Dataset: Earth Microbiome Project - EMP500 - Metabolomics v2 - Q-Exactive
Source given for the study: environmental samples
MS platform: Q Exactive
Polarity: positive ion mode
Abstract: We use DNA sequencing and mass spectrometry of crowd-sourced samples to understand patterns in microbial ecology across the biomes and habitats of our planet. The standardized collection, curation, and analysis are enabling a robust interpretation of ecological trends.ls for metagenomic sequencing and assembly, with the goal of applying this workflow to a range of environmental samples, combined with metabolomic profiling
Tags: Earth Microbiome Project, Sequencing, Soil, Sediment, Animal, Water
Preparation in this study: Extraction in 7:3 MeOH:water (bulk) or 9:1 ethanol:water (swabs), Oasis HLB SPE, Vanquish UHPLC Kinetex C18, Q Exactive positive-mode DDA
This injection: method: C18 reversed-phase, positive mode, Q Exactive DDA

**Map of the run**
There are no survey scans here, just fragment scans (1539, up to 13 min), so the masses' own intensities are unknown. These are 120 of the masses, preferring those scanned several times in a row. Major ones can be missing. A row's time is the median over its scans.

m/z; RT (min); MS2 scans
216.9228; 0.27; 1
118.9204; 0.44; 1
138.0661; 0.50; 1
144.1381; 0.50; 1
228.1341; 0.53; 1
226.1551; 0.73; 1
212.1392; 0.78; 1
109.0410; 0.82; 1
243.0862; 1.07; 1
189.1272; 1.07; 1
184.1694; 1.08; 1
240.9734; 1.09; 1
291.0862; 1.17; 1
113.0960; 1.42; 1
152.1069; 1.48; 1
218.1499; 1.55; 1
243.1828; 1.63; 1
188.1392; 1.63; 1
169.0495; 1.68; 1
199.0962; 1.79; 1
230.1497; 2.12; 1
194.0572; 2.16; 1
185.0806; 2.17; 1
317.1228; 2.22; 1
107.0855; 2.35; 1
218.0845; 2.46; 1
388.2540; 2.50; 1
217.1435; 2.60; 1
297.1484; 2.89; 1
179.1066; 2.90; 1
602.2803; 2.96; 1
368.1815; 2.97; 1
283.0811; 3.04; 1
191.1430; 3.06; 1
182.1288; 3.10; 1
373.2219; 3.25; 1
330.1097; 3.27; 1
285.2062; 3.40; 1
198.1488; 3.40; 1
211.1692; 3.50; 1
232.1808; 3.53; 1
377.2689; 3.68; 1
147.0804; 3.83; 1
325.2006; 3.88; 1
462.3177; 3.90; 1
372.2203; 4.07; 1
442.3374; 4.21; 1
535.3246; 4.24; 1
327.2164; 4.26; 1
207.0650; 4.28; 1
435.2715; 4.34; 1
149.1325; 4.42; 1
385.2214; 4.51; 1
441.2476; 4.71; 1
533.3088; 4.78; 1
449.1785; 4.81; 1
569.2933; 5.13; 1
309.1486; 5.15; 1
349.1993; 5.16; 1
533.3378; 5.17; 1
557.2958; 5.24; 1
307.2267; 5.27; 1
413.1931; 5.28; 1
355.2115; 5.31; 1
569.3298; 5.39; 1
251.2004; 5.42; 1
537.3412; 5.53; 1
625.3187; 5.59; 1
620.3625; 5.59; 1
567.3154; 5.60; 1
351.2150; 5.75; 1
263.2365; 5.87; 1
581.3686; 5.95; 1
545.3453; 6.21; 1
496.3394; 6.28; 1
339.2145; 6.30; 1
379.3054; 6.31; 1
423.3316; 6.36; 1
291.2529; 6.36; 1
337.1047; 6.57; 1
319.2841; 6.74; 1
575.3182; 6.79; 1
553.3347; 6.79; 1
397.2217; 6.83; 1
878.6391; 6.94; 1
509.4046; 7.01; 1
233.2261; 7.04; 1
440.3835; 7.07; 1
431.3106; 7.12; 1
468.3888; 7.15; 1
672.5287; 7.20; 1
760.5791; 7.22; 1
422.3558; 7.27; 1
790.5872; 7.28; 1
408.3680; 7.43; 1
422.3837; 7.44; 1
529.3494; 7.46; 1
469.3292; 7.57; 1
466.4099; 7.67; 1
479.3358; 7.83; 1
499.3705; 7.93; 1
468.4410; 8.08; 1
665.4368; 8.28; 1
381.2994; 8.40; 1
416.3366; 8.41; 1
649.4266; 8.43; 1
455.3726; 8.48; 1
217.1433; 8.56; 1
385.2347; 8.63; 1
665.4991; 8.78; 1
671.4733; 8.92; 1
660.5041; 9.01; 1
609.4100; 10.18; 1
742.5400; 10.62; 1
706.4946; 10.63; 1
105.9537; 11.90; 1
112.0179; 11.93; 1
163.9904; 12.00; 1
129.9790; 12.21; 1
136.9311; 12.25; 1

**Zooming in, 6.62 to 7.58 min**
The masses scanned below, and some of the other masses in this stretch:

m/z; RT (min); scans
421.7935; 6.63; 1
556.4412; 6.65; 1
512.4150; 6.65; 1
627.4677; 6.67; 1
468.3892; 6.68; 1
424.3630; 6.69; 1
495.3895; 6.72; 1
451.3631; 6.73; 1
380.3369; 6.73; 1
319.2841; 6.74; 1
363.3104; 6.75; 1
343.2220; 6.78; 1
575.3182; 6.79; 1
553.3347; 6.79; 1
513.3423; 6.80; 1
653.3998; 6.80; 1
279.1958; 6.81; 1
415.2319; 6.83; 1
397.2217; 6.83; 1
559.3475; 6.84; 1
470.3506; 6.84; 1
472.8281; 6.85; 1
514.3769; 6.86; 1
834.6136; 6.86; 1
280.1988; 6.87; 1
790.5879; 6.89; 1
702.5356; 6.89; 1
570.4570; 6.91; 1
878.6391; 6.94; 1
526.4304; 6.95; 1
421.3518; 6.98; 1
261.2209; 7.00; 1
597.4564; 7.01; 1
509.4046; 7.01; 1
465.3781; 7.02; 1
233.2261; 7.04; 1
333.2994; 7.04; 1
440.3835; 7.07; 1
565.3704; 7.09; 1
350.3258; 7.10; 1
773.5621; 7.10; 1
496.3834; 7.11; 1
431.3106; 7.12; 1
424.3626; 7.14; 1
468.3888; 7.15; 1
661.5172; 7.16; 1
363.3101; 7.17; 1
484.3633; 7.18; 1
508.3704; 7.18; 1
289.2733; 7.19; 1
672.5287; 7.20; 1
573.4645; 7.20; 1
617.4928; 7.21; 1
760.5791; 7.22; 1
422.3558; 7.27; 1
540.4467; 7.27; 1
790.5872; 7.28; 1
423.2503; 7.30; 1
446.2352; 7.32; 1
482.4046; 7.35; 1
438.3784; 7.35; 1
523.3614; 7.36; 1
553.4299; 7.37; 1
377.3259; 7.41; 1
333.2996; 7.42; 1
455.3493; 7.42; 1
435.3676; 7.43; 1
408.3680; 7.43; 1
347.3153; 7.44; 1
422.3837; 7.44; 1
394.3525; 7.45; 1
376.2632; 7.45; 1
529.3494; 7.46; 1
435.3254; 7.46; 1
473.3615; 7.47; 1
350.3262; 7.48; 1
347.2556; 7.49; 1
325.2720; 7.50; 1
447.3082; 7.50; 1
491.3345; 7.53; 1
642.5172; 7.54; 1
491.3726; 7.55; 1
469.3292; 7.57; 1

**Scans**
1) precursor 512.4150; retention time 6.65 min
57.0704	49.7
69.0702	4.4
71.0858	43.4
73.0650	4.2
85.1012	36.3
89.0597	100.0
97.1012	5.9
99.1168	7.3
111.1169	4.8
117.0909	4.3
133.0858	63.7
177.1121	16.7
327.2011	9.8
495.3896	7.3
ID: Tentatively Dodecylheptaglycol, CCCCCCCCCCCCOCCOCCOCCOCCOCCOCCOCCO or a related isomer (C26H54O8, [M+NH4]+). Class: Organooxygen compounds.
Assigned peaks: 57.0704 C4H9+ | 69.0702 C5H9+ | 71.0858 C5H11+ | 73.0650 C4H9O+ | 85.1012 C6H13+ | 89.0597 C4H9O2+ | 97.1012 C7H13+ | 99.1168 C7H15+ | 111.1169 C8H15+ | 117.0909 C6H13O2+ | 133.0858 C6H13O3+ | 177.1121 C8H17O4+ | 327.2011 C14H31O8+ | 495.3896 C26H55O8+

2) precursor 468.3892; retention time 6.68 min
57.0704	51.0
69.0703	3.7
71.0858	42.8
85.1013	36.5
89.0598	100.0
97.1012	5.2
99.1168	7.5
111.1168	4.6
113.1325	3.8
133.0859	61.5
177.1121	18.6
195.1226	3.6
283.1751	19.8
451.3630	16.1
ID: Tentatively Hexaethylene glycol monododecyl ether, CCCCCCCCCCCCOCCOCCOCCOCCOCCOCCO or a related isomer (C24H50O7, [M+NH4]+). Class: Organooxygen compounds.
Assigned peaks: 57.0704 C4H9+ | 71.0858 C5H11+ | 85.1013 C6H13+ | 97.1012 C7H13+ | 99.1168 C7H15+ | 111.1168 C8H15+ | 283.1751 C12H27O7+ | 451.3630 C24H51O7+

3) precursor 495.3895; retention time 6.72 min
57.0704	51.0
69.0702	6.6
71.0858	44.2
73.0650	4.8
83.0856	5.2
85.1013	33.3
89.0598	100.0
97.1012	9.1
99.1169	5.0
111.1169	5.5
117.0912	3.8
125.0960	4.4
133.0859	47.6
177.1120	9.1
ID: Appears at about the same time as scan 1, and the two masses fit one molecule, C26H54O8, as [M+NH4]+ there and [M+H]+ here. That would make the ion C26H55O8+.
Assigned peaks: 57.0704 C4H9+ | 69.0702 C5H9+ | 71.0858 C5H11+ | 73.0650 C4H9O+ | 83.0856 C6H11+ | 85.1013 C6H13+ | 89.0598 C4H9O2+ | 97.1012 C7H13+ | 99.1169 C7H15+ | 111.1169 C8H15+ | 133.0859 C6H13O3+ | 177.1120 C8H17O4+

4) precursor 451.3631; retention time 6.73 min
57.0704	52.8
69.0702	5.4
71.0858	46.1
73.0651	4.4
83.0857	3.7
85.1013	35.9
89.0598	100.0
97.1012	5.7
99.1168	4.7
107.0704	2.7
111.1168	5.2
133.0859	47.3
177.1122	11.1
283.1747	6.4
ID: Elutes with scan 2, and the two masses fit one molecule, C24H50O7, as [M+NH4]+ there and [M+H]+ here. So this ion is probably C24H51O7+.
Assigned peaks: 57.0704 C4H9+ | 69.0702 C5H9+ | 71.0858 C5H11+ | 73.0651 C4H9O+ | 85.1013 C6H13+ | 97.1012 C7H13+ | 99.1168 C7H15+ | 111.1168 C8H15+ | 283.1747 C12H27O7+

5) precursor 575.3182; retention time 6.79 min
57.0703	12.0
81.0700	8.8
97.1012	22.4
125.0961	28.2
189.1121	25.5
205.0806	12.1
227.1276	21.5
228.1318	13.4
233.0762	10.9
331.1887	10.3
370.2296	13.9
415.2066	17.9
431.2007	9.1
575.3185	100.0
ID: Low-mass fragments fit 125.0961 C8H13O+, 97.1012 C7H13+, 81.0700 C6H9+, 57.0703 C4H9+.

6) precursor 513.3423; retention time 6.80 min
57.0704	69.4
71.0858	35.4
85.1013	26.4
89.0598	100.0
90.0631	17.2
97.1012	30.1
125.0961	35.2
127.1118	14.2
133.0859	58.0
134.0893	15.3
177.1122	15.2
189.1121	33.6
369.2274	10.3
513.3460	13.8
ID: Ion formula C28H49O8+; adduct and structure open. Another ion of the same compound would help confirm this.
Assigned peaks: 57.0704 C4H9+ | 71.0858 C5H11+ | 85.1013 C6H13+ | 97.1012 C7H13+ | 125.0961 C8H13O+ | 127.1118 C8H15O+ | 189.1121 C9H17O4+ | 369.2274 C20H33O6+ | 513.3460 C28H49O8+ precursor

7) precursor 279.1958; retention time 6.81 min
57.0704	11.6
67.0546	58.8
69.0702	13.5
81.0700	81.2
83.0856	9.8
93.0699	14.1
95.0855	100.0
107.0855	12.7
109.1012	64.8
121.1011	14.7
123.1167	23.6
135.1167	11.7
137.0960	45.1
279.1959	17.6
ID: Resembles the [M+H-H2O]+ spectrum of FA 17:2;O (m/z 265.2162); the precursor differs by +O -H2. 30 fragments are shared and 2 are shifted. Ion formula C17H27O3+. Likely change: CH2 oxidized to a carbonyl. Treat the relationship as a lead only.
Assigned peaks: 57.0704 C4H9+ | 67.0546 C5H7+ | 69.0702 C5H9+ | 81.0700 C6H9+ | 83.0856 C6H11+ | 93.0699 C7H9+ | 95.0855 C7H11+ | 107.0855 C8H11+ | 109.1012 C8H13+ | 121.1011 C9H13+ | 123.1167 C9H15+ | 135.1167 C10H15+ | 137.0960 C9H13O+ | 279.1959 C17H27O3+ precursor

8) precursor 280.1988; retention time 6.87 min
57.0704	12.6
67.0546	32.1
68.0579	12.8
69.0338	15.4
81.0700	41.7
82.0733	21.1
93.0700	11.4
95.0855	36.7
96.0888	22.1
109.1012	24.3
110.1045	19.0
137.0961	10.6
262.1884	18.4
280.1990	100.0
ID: Ion formula C17H27O3+; adduct and structure open. What was isolated is the M+1 isotope of that ion.

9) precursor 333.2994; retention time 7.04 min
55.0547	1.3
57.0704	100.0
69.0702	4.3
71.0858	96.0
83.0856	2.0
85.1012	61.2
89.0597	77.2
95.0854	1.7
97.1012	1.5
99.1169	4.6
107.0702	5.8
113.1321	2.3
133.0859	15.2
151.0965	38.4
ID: Ion formula C19H41O4+; adduct and structure open. Class: Organooxygen compounds.
Assigned peaks: 57.0704 C4H9+ | 69.0702 C5H9+ | 71.0858 C5H11+ | 85.1012 C6H13+ | 99.1169 C7H15+ | 107.0702 C4H11O3+ | 151.0965 C6H15O4+

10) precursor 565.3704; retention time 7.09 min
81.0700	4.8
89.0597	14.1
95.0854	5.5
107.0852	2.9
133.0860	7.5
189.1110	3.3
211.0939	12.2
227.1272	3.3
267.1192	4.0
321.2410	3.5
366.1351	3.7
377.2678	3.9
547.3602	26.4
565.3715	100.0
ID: Ion formula probably C30H54NaO8+.
Assigned peaks: 81.0700 C6H9+ | 95.0854 C7H11+ | 107.0852 C8H11+ | 211.0939 C9H16NaO4+ | 227.1272 C12H19O4+ | 377.2678 C23H37O4+ | 547.3602 C30H52NaO7+ | 565.3715 C30H54NaO8+ precursor

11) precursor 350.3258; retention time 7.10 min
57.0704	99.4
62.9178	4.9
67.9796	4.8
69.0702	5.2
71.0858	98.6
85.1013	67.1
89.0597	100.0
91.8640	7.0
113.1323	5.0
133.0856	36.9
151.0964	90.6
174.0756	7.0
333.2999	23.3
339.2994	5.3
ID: Tentatively 2-[2-(2-tridecoxyethoxy)ethoxy]ethanol, CCCCCCCCCCCCCOCCOCCOCCO or a related isomer (C19H40O4, [M+NH4]+). Class: Organooxygen compounds.
Assigned peaks: 57.0704 C4H9+ | 69.0702 C5H9+ | 71.0858 C5H11+ | 85.1013 C6H13+ | 113.1323 C8H17+ | 151.0964 C6H15O4+ | 333.2999 C19H41O4+

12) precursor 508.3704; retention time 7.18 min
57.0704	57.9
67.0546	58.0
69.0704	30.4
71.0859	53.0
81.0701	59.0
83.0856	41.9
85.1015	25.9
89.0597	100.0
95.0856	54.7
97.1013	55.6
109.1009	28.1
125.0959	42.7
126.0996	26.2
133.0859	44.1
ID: Low-mass fragments fit 133.0859 C6H13O3+, 125.0959 C8H13O+, 109.1009 C8H13+, 97.1013 C7H13+, 95.0856 C7H11+, 89.0597 C4H9O2+, 85.1015 C6H13+, 83.0856 C6H11+, 81.0701 C6H9+, 71.0859 C5H11+, 69.0704 C5H9+, 67.0546 C5H7+, 57.0704 C4H9+. Possible markers: 133.0859 (polyethylene glycol unit), 89.0597 (polyethylene glycol unit).

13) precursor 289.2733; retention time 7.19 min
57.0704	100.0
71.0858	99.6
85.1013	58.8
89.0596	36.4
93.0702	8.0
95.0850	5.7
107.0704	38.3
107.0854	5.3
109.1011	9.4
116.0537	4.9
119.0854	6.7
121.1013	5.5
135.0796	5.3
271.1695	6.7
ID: C17H37O3+; most likely C17H36O3 as [M+H]+. No structure assigned.
Assigned peaks: 57.0704 C4H9+ | 71.0858 C5H11+ | 85.1013 C6H13+ | 93.0702 C7H9+ | 95.0850 C7H11+ | 107.0704 C4H11O3+ | 107.0854 C8H11+ | 109.1011 C8H13+ | 121.1013 C9H13+

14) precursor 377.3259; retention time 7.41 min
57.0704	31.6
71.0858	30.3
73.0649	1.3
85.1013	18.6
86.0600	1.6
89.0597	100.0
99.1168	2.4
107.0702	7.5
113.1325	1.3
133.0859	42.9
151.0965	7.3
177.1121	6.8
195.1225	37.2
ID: Ion formula C21H45O5+; adduct and structure open. Class: Organooxygen compounds.
Assigned peaks: 57.0704 C4H9+ | 71.0858 C5H11+ | 85.1013 C6H13+ | 107.0702 C4H11O3+ | 151.0965 C6H15O4+ | 195.1225 C8H19O5+

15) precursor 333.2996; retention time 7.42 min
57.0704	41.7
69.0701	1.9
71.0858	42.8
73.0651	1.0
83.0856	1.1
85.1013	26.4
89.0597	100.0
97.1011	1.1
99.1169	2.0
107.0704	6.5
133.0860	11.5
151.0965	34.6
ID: Tentatively 2-[2-(2-tridecoxyethoxy)ethoxy]ethanol, CCCCCCCCCCCCCOCCOCCOCCO or a related isomer (C19H40O4, [M+H]+). Class: Organooxygen compounds.
Assigned peaks: 57.0704 C4H9+ | 71.0858 C5H11+ | 85.1013 C6H13+ | 107.0704 C4H11O3+ | 151.0965 C6H15O4+

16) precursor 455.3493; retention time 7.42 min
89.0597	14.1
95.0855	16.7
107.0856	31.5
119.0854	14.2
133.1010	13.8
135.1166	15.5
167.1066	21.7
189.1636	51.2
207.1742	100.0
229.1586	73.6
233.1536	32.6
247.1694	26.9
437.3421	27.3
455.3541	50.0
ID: Ranked ion formulas (unconfirmed): C25H47N2O5+ 0.41; C28H48NaO3+ 0.09. Low-mass fragments fit 167.1066 C10H15O2+, 135.1166 C10H15+, 133.1010 C10H13+, 119.0854 C9H11+, 107.0856 C8H11+, 95.0855 C7H11+, 89.0597 C4H9O2+.

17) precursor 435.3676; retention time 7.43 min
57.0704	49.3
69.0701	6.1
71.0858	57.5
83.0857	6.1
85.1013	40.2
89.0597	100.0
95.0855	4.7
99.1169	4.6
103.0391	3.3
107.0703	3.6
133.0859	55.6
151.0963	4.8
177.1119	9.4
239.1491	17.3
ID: Tentatively CCCCCCCCCCCCCCOCCOCCOCCOCCOCCO or a related isomer (C24H50O6, [M+H]+). Class: Organooxygen compounds.
Assigned peaks: 57.0704 C4H9+ | 69.0701 C5H9+ | 71.0858 C5H11+ | 83.0857 C6H11+ | 85.1013 C6H13+ | 95.0855 C7H11+ | 99.1169 C7H15+ | 151.0963 C6H15O4+ | 239.1491 C10H23O6+

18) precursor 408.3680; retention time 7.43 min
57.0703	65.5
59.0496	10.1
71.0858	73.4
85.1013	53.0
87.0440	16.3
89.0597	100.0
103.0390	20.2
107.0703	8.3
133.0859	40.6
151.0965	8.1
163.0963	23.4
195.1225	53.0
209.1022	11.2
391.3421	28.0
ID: Tentatively 2-[2-[2-(2-tetradecoxyethoxy)ethoxy]ethoxy]ethanol, CCCCCCCCCCCCCCOCCOCCOCCOCCO or a related isomer (C22H46O5, [M+NH4]+). Class: Organooxygen compounds.
Assigned peaks: 57.0703 C4H9+ | 59.0496 C3H7O+ | 71.0858 C5H11+ | 85.1013 C6H13+ | 87.0440 C4H7O2+ | 103.0390 C4H7O3+ | 107.0703 C4H11O3+ | 151.0965 C6H15O4+ | 163.0963 C7H15O4+ | 195.1225 C8H19O5+ | 391.3421 C22H47O5+
Chance of each structure for C22H46O5 [M+NH4]+: 2-[2-[2-(2-tetradecoxyethoxy)ethoxy]ethoxy]ethanol, CCCCCCCCCCCCCCOCCOCCOCCOCCO, p=20% | not listed, p=80%

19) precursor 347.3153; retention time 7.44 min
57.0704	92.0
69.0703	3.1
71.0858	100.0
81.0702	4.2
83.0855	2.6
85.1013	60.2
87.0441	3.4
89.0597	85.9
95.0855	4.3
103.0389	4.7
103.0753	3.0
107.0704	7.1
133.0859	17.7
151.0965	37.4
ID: [M+H]+ of C20H42O4; probably 2-[2-(2-tetradecoxyethoxy)ethoxy]ethanol, CCCCCCCCCCCCCCOCCOCCOCCO or a near isomer. Class: Organooxygen compounds.
Assigned peaks: 57.0704 C4H9+ | 71.0858 C5H11+ | 81.0702 C6H9+ | 85.1013 C6H13+ | 95.0855 C7H11+ | 103.0389 C4H7O3+ | 107.0704 C4H11O3+ | 151.0965 C6H15O4+

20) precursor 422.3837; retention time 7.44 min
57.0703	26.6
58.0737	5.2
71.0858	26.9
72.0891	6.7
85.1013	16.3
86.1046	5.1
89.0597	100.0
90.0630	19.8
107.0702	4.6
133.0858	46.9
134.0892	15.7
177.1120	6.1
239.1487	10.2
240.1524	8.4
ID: Tentatively 2-[2-[2-(2-pentadecoxyethoxy)ethoxy]ethoxy]ethanol, CCCCCCCCCCCCCCCOCCOCCOCCOCCO or a related isomer (C23H48O5, [M+NH4]+). Class: Organooxygen compounds.
Assigned peaks: 57.0703 C4H9+ | 71.0858 C5H11+ | 85.1013 C6H13+ | 107.0702 C4H11O3+

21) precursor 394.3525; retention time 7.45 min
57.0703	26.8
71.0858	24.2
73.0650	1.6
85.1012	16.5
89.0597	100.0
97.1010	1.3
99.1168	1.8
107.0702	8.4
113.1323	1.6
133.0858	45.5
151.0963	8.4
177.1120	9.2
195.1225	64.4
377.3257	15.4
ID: C21H48NO5+; most likely C21H44O5 as [M+NH4]+. No structure assigned. Class: Organooxygen compounds.
Assigned peaks: 57.0703 C4H9+ | 71.0858 C5H11+ | 85.1012 C6H13+ | 107.0702 C4H11O3+ | 151.0963 C6H15O4+ | 195.1225 C8H19O5+ | 377.3257 C21H45O5+

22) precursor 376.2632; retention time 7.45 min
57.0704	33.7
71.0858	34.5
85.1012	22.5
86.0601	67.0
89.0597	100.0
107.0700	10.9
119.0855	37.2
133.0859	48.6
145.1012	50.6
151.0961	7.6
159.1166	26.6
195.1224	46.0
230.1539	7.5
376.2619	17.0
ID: Ion formula probably C26H34NO+. A better scan would help confirm this.
Assigned peaks: 57.0704 C4H9+ | 71.0858 C5H11+ | 85.1012 C6H13+ | 86.0601 C4H8NO+ | 119.0855 C9H11+ | 145.1012 C11H13+ | 159.1166 C12H15+ | 230.1539 C15H20NO+ | 376.2619 C26H34NO+ precursor

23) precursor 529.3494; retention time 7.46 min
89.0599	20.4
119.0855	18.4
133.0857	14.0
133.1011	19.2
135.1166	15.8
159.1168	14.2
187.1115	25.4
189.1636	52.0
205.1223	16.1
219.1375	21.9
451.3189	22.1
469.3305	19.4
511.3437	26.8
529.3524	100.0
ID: Ion formula probably C30H50NaO6+. Another ion of the same compound would help confirm this.
Assigned peaks: 119.0855 C9H11+ | 133.1011 C10H13+ | 135.1166 C10H15+ | 159.1168 C12H15+ | 187.1115 C13H15O+ | 189.1636 C14H21+ | 205.1223 C13H17O2+ | 219.1375 C14H19O2+ | 451.3189 C28H44NaO3+ | 469.3305 C30H45O4+ | 529.3524 C30H50NaO6+ precursor

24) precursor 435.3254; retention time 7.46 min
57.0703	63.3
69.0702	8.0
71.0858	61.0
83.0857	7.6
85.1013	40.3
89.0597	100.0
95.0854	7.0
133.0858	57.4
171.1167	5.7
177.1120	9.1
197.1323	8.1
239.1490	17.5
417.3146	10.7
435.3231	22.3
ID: Ion formula probably C30H43O2+. A better scan would help confirm this.
Assigned peaks: 57.0703 C4H9+ | 69.0702 C5H9+ | 71.0858 C5H11+ | 83.0857 C6H11+ | 85.1013 C6H13+ | 95.0854 C7H11+ | 171.1167 C13H15+ | 197.1323 C15H17+ | 417.3146 C30H41O+ | 435.3231 C30H43O2+ precursor

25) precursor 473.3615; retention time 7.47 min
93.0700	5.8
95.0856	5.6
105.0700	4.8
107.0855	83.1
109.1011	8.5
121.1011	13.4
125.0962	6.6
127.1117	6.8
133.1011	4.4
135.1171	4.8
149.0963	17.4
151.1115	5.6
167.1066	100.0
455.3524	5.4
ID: Ion formula C30H49O4+; adduct and structure open.
Assigned peaks: 93.0700 C7H9+ | 95.0856 C7H11+ | 105.0700 C8H9+ | 107.0855 C8H11+ | 109.1011 C8H13+ | 121.1011 C9H13+ | 125.0962 C8H13O+ | 127.1117 C8H15O+ | 133.1011 C10H13+ | 135.1171 C10H15+ | 149.0963 C10H13O+ | 151.1115 C10H15O+ | 167.1066 C10H15O2+ | 455.3524 C30H47O3+

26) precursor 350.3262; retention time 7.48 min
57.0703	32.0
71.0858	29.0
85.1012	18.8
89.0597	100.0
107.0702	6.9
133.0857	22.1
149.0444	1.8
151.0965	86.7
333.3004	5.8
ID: Elutes with scan 15, and together they fit one molecule, C19H40O4, as [M+H]+ there and [M+NH4]+ here. Tentatively 2-[2-(2-tridecoxyethoxy)ethoxy]ethanol, CCCCCCCCCCCCCOCCOCCOCCO or a related isomer (C19H40O4, [M+NH4]+). Class: Organooxygen compounds.
Assigned peaks: 57.0703 C4H9+ | 71.0858 C5H11+ | 85.1012 C6H13+ | 107.0702 C4H11O3+ | 151.0965 C6H15O4+ | 333.3004 C19H41O4+

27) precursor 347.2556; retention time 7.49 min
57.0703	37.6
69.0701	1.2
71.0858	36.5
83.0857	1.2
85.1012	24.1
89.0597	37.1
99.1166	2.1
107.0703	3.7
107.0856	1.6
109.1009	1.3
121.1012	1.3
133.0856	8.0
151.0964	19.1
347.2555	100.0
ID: Ion formula C20H36NaO3+; adduct and structure open. Another ion of the same compound would help confirm this.
Assigned peaks: 57.0703 C4H9+ | 71.0858 C5H11+ | 85.1012 C6H13+ | 99.1166 C7H15+ | 107.0703 C4H11O3+ | 107.0856 C8H11+ | 347.2555 C20H36NaO3+ precursor

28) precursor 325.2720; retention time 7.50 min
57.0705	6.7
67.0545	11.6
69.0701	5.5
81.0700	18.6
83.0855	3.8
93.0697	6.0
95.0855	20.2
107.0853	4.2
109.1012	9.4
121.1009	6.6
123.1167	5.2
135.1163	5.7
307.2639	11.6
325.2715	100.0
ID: Low-mass fragments fit 135.1163 C10H15+, 123.1167 C9H15+, 121.1009 C9H13+, 109.1012 C8H13+, 107.0853 C8H11+, 95.0855 C7H11+, 93.0697 C7H9+, 83.0855 C6H11+, 81.0700 C6H9+, 69.0701 C5H9+, 67.0545 C5H7+.

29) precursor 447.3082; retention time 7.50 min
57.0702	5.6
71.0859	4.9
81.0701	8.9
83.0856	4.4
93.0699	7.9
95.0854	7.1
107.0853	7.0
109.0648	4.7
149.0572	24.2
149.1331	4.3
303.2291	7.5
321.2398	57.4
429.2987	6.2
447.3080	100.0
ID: C25H44NaO5+; most likely C25H44O5 as [M+Na]+. No structure assigned.
Assigned peaks: 57.0702 C4H9+ | 71.0859 C5H11+ | 81.0701 C6H9+ | 83.0856 C6H11+ | 93.0699 C7H9+ | 95.0854 C7H11+ | 107.0853 C8H11+ | 109.0648 C7H9O+ | 149.0572 C7H10NaO2+ | 149.1331 C11H17+ | 303.2291 C18H32NaO2+ | 321.2398 C18H34NaO3+ | 429.2987 C25H42NaO4+ | 447.3080 C25H44NaO5+ precursor

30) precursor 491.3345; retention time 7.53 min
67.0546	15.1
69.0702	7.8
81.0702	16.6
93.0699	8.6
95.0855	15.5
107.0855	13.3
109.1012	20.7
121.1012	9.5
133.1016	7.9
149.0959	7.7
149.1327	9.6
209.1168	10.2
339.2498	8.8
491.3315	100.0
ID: Ranked ion formulas (unconfirmed): C27H48NaO6+ 0.09. Low-mass fragments fit 149.1327 C11H17+, 149.0959 C10H13O+, 133.1016 C10H13+, 121.1012 C9H13+, 109.1012 C8H13+, 107.0855 C8H11+, 95.0855 C7H11+, 93.0699 C7H9+, 81.0702 C6H9+, 69.0702 C5H9+, 67.0546 C5H7+.

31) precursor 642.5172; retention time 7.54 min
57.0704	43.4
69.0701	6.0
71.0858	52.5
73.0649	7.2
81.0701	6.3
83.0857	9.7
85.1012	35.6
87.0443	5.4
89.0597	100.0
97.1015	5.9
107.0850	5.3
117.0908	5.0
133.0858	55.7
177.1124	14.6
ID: C33H72NO10+; most likely C33H68O10 as [M+NH4]+. No structure assigned. Class: Organooxygen compounds.
Assigned peaks: 57.0704 C4H9+ | 69.0701 C5H9+ | 71.0858 C5H11+ | 73.0649 C4H9O+ | 81.0701 C6H9+ | 83.0857 C6H11+ | 85.1012 C6H13+ | 87.0443 C4H7O2+ | 89.0597 C4H9O2+ | 97.1015 C7H13+ | 107.0850 C8H11+ | 117.0908 C6H13O2+ | 133.0858 C6H13O3+ | 177.1124 C8H17O4+

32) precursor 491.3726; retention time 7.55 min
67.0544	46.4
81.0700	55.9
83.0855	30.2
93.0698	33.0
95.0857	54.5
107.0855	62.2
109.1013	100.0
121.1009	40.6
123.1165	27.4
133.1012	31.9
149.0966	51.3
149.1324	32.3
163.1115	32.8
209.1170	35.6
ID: Ion formula C30H51O5+; adduct and structure open.
Assigned peaks: 67.0544 C5H7+ | 81.0700 C6H9+ | 83.0855 C6H11+ | 93.0698 C7H9+ | 95.0857 C7H11+ | 107.0855 C8H11+ | 109.1013 C8H13+ | 121.1009 C9H13+ | 123.1165 C9H15+ | 133.1012 C10H13+ | 149.0966 C10H13O+ | 149.1324 C11H17+ | 163.1115 C11H15O+ | 209.1170 C12H17O3+

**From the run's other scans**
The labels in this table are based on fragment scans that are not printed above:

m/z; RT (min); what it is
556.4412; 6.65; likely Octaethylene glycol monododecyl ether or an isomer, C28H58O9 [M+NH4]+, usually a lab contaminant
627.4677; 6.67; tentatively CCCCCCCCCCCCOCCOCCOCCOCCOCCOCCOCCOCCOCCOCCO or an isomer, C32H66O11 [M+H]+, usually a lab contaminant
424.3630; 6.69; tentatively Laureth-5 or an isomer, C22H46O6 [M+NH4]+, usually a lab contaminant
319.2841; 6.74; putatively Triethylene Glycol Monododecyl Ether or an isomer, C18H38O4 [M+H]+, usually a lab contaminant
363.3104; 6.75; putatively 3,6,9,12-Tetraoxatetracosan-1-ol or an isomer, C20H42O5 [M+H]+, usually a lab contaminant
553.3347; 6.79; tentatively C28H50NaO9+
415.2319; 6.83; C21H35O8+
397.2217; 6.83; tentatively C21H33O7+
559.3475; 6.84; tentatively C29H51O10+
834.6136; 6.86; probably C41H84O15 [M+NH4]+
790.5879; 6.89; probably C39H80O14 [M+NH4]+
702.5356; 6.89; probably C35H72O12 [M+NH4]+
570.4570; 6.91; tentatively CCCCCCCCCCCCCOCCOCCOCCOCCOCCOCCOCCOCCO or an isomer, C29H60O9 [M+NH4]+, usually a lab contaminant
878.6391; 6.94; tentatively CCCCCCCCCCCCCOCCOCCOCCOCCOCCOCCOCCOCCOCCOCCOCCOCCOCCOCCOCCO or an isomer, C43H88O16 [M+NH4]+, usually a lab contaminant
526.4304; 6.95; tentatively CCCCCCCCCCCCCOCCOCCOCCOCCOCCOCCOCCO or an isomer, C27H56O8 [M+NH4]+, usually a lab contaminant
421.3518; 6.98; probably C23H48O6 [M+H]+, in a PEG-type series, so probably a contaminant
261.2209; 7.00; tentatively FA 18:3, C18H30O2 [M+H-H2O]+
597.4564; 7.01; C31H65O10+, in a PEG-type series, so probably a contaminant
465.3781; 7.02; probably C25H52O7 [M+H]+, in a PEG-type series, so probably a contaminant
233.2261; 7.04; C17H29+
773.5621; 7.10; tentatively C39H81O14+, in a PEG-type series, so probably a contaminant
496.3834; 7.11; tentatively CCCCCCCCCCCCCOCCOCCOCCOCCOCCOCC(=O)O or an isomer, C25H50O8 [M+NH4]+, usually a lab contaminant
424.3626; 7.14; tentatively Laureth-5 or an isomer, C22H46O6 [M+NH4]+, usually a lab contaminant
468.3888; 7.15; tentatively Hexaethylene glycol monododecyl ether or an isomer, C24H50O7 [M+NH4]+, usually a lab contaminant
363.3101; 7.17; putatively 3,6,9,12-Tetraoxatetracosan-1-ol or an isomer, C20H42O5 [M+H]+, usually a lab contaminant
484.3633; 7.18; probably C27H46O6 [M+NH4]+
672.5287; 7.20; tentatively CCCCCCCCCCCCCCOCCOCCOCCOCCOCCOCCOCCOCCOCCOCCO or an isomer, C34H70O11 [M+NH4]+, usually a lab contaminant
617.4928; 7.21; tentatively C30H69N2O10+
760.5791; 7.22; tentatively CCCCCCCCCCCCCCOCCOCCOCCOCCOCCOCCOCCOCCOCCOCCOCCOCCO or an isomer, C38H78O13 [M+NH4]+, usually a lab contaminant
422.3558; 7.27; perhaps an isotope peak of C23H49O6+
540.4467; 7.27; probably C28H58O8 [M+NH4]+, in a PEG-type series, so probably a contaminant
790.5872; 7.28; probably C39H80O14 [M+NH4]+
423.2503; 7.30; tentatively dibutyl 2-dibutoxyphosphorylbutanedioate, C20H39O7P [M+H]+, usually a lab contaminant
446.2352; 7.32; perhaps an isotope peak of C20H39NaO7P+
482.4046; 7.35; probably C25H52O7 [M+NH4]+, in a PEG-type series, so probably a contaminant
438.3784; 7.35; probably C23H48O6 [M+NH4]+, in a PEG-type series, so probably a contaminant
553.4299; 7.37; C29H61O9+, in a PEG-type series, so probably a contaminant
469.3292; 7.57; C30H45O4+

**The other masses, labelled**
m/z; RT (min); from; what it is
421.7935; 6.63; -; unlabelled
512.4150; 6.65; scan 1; tentatively Dodecylheptaglycol or an isomer, C26H54O8 [M+NH4]+, usually a lab contaminant
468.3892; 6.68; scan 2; tentatively Hexaethylene glycol monododecyl ether or an isomer, C24H50O7 [M+NH4]+, usually a lab contaminant
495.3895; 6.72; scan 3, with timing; probably [M+H]+ of the molecule that gives 512.4150 (tentatively Dodecylheptaglycol or an isomer), usually a lab contaminant
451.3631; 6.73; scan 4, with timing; probably [M+H]+ of the molecule that gives 468.3892 (tentatively Hexaethylene glycol monododecyl ether or an isomer), usually a lab contaminant
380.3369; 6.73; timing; probably [M+NH4]+ of the molecule that gives 363.3104 (putatively 3,6,9,12-Tetraoxatetracosan-1-ol or an isomer), usually a lab contaminant
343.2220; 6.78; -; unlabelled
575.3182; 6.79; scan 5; unlabelled
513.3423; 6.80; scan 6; probably C28H49O8+
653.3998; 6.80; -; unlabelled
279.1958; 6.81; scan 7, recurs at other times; C17H27O3+ (perhaps background, or a peak's tail)
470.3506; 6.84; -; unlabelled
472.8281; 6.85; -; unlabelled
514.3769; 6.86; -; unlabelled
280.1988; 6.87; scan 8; perhaps an isotope peak of C17H27O3+
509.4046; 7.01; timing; probably [M+H]+ of the molecule that gives 526.4304 (tentatively CCCCCCCCCCCCCOCCOCCOCCOCCOCCOCCOCCO or an isomer), usually a lab contaminant
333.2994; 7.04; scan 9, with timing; probably [M+H]+ of the molecule that gives 350.3258 (tentatively 2-[2-(2-tridecoxyethoxy)ethoxy]ethanol or an isomer), usually a lab contaminant
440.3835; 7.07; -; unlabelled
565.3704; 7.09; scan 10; tentatively C30H54NaO8+
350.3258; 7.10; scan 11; tentatively 2-[2-(2-tridecoxyethoxy)ethoxy]ethanol or an isomer, C19H40O4 [M+NH4]+, usually a lab contaminant
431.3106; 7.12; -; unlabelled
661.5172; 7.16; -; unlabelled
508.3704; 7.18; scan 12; unlabelled
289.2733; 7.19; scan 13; probably C17H36O3 [M+H]+, in a PEG-type series, so probably a contaminant
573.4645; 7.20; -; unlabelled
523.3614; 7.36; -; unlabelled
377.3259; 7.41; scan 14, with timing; probably [M+H]+ of the molecule that gives 394.3525 (C21H44O5), in a PEG-type series, so probably a contaminant
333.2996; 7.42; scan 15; tentatively 2-[2-(2-tridecoxyethoxy)ethoxy]ethanol or an isomer, C19H40O4 [M+H]+, usually a lab contaminant
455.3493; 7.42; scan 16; unlabelled
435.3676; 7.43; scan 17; tentatively CCCCCCCCCCCCCCOCCOCCOCCOCCOCCO or an isomer, C24H50O6 [M+H]+, usually a lab contaminant
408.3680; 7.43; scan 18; tentatively 2-[2-[2-(2-tetradecoxyethoxy)ethoxy]ethoxy]ethanol or an isomer, C22H46O5 [M+NH4]+, usually a lab contaminant
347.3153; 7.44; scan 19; likely 2-[2-(2-tetradecoxyethoxy)ethoxy]ethanol or an isomer, C20H42O4 [M+H]+, usually a lab contaminant
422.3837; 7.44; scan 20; tentatively 2-[2-[2-(2-pentadecoxyethoxy)ethoxy]ethoxy]ethanol or an isomer, C23H48O5 [M+NH4]+, usually a lab contaminant
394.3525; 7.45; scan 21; probably C21H44O5 [M+NH4]+, in a PEG-type series, so probably a contaminant
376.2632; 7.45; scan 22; tentatively C26H34NO+
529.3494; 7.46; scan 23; tentatively C30H50NaO6+
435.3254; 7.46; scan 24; tentatively C30H43O2+
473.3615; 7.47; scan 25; C30H49O4+
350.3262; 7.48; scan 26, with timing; probably [M+NH4]+ of the molecule that gives 333.2996 (tentatively 2-[2-(2-tridecoxyethoxy)ethoxy]ethanol or an isomer), usually a lab contaminant
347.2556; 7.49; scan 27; probably C20H36NaO3+
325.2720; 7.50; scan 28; unlabelled
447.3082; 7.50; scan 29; probably C25H44O5 [M+Na]+
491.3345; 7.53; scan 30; unlabelled
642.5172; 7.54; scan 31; probably C33H68O10 [M+NH4]+, in a PEG-type series, so probably a contaminant
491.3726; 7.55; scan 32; C30H51O5+

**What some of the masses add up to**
- At 6.65 min, 2 masses probably come from one molecule, tentatively Dodecylheptaglycol or an isomer (C26H54O8), usually a lab contaminant: 512.4150 [M+NH4]+ and 495.3895 [M+H]+.
- At 6.68 min, 2 masses probably come from one molecule, tentatively Hexaethylene glycol monododecyl ether or an isomer (C24H50O7), usually a lab contaminant: 468.3892 [M+NH4]+ and 451.3631 [M+H]+.
- At 6.75 min, 2 masses probably come from one molecule, putatively 3,6,9,12-Tetraoxatetracosan-1-ol or an isomer (C20H42O5), usually a lab contaminant: 363.3104 [M+H]+ and 380.3369 [M+NH4]+.
- At 6.95 min, 2 masses probably come from one molecule, tentatively CCCCCCCCCCCCCOCCOCCOCCOCCOCCOCCOCCO or an isomer (C27H56O8), usually a lab contaminant: 526.4304 [M+NH4]+ and 509.4046 [M+H]+.
- At 7.10 min, 2 masses probably come from one molecule, tentatively 2-[2-(2-tridecoxyethoxy)ethoxy]ethanol or an isomer (C19H40O4), usually a lab contaminant: 350.3258 [M+NH4]+ and 333.2994 [M+H]+.
- At 7.42 min, 2 masses probably come from one molecule, tentatively 2-[2-(2-tridecoxyethoxy)ethoxy]ethanol or an isomer (C19H40O4), usually a lab contaminant: 333.2996 [M+H]+ and 350.3262 [M+NH4]+.
- At 7.45 min, 2 masses probably come from one molecule, C21H44O5, in a PEG-type series, so probably a contaminant: 394.3525 [M+NH4]+ and 377.3259 [M+H]+.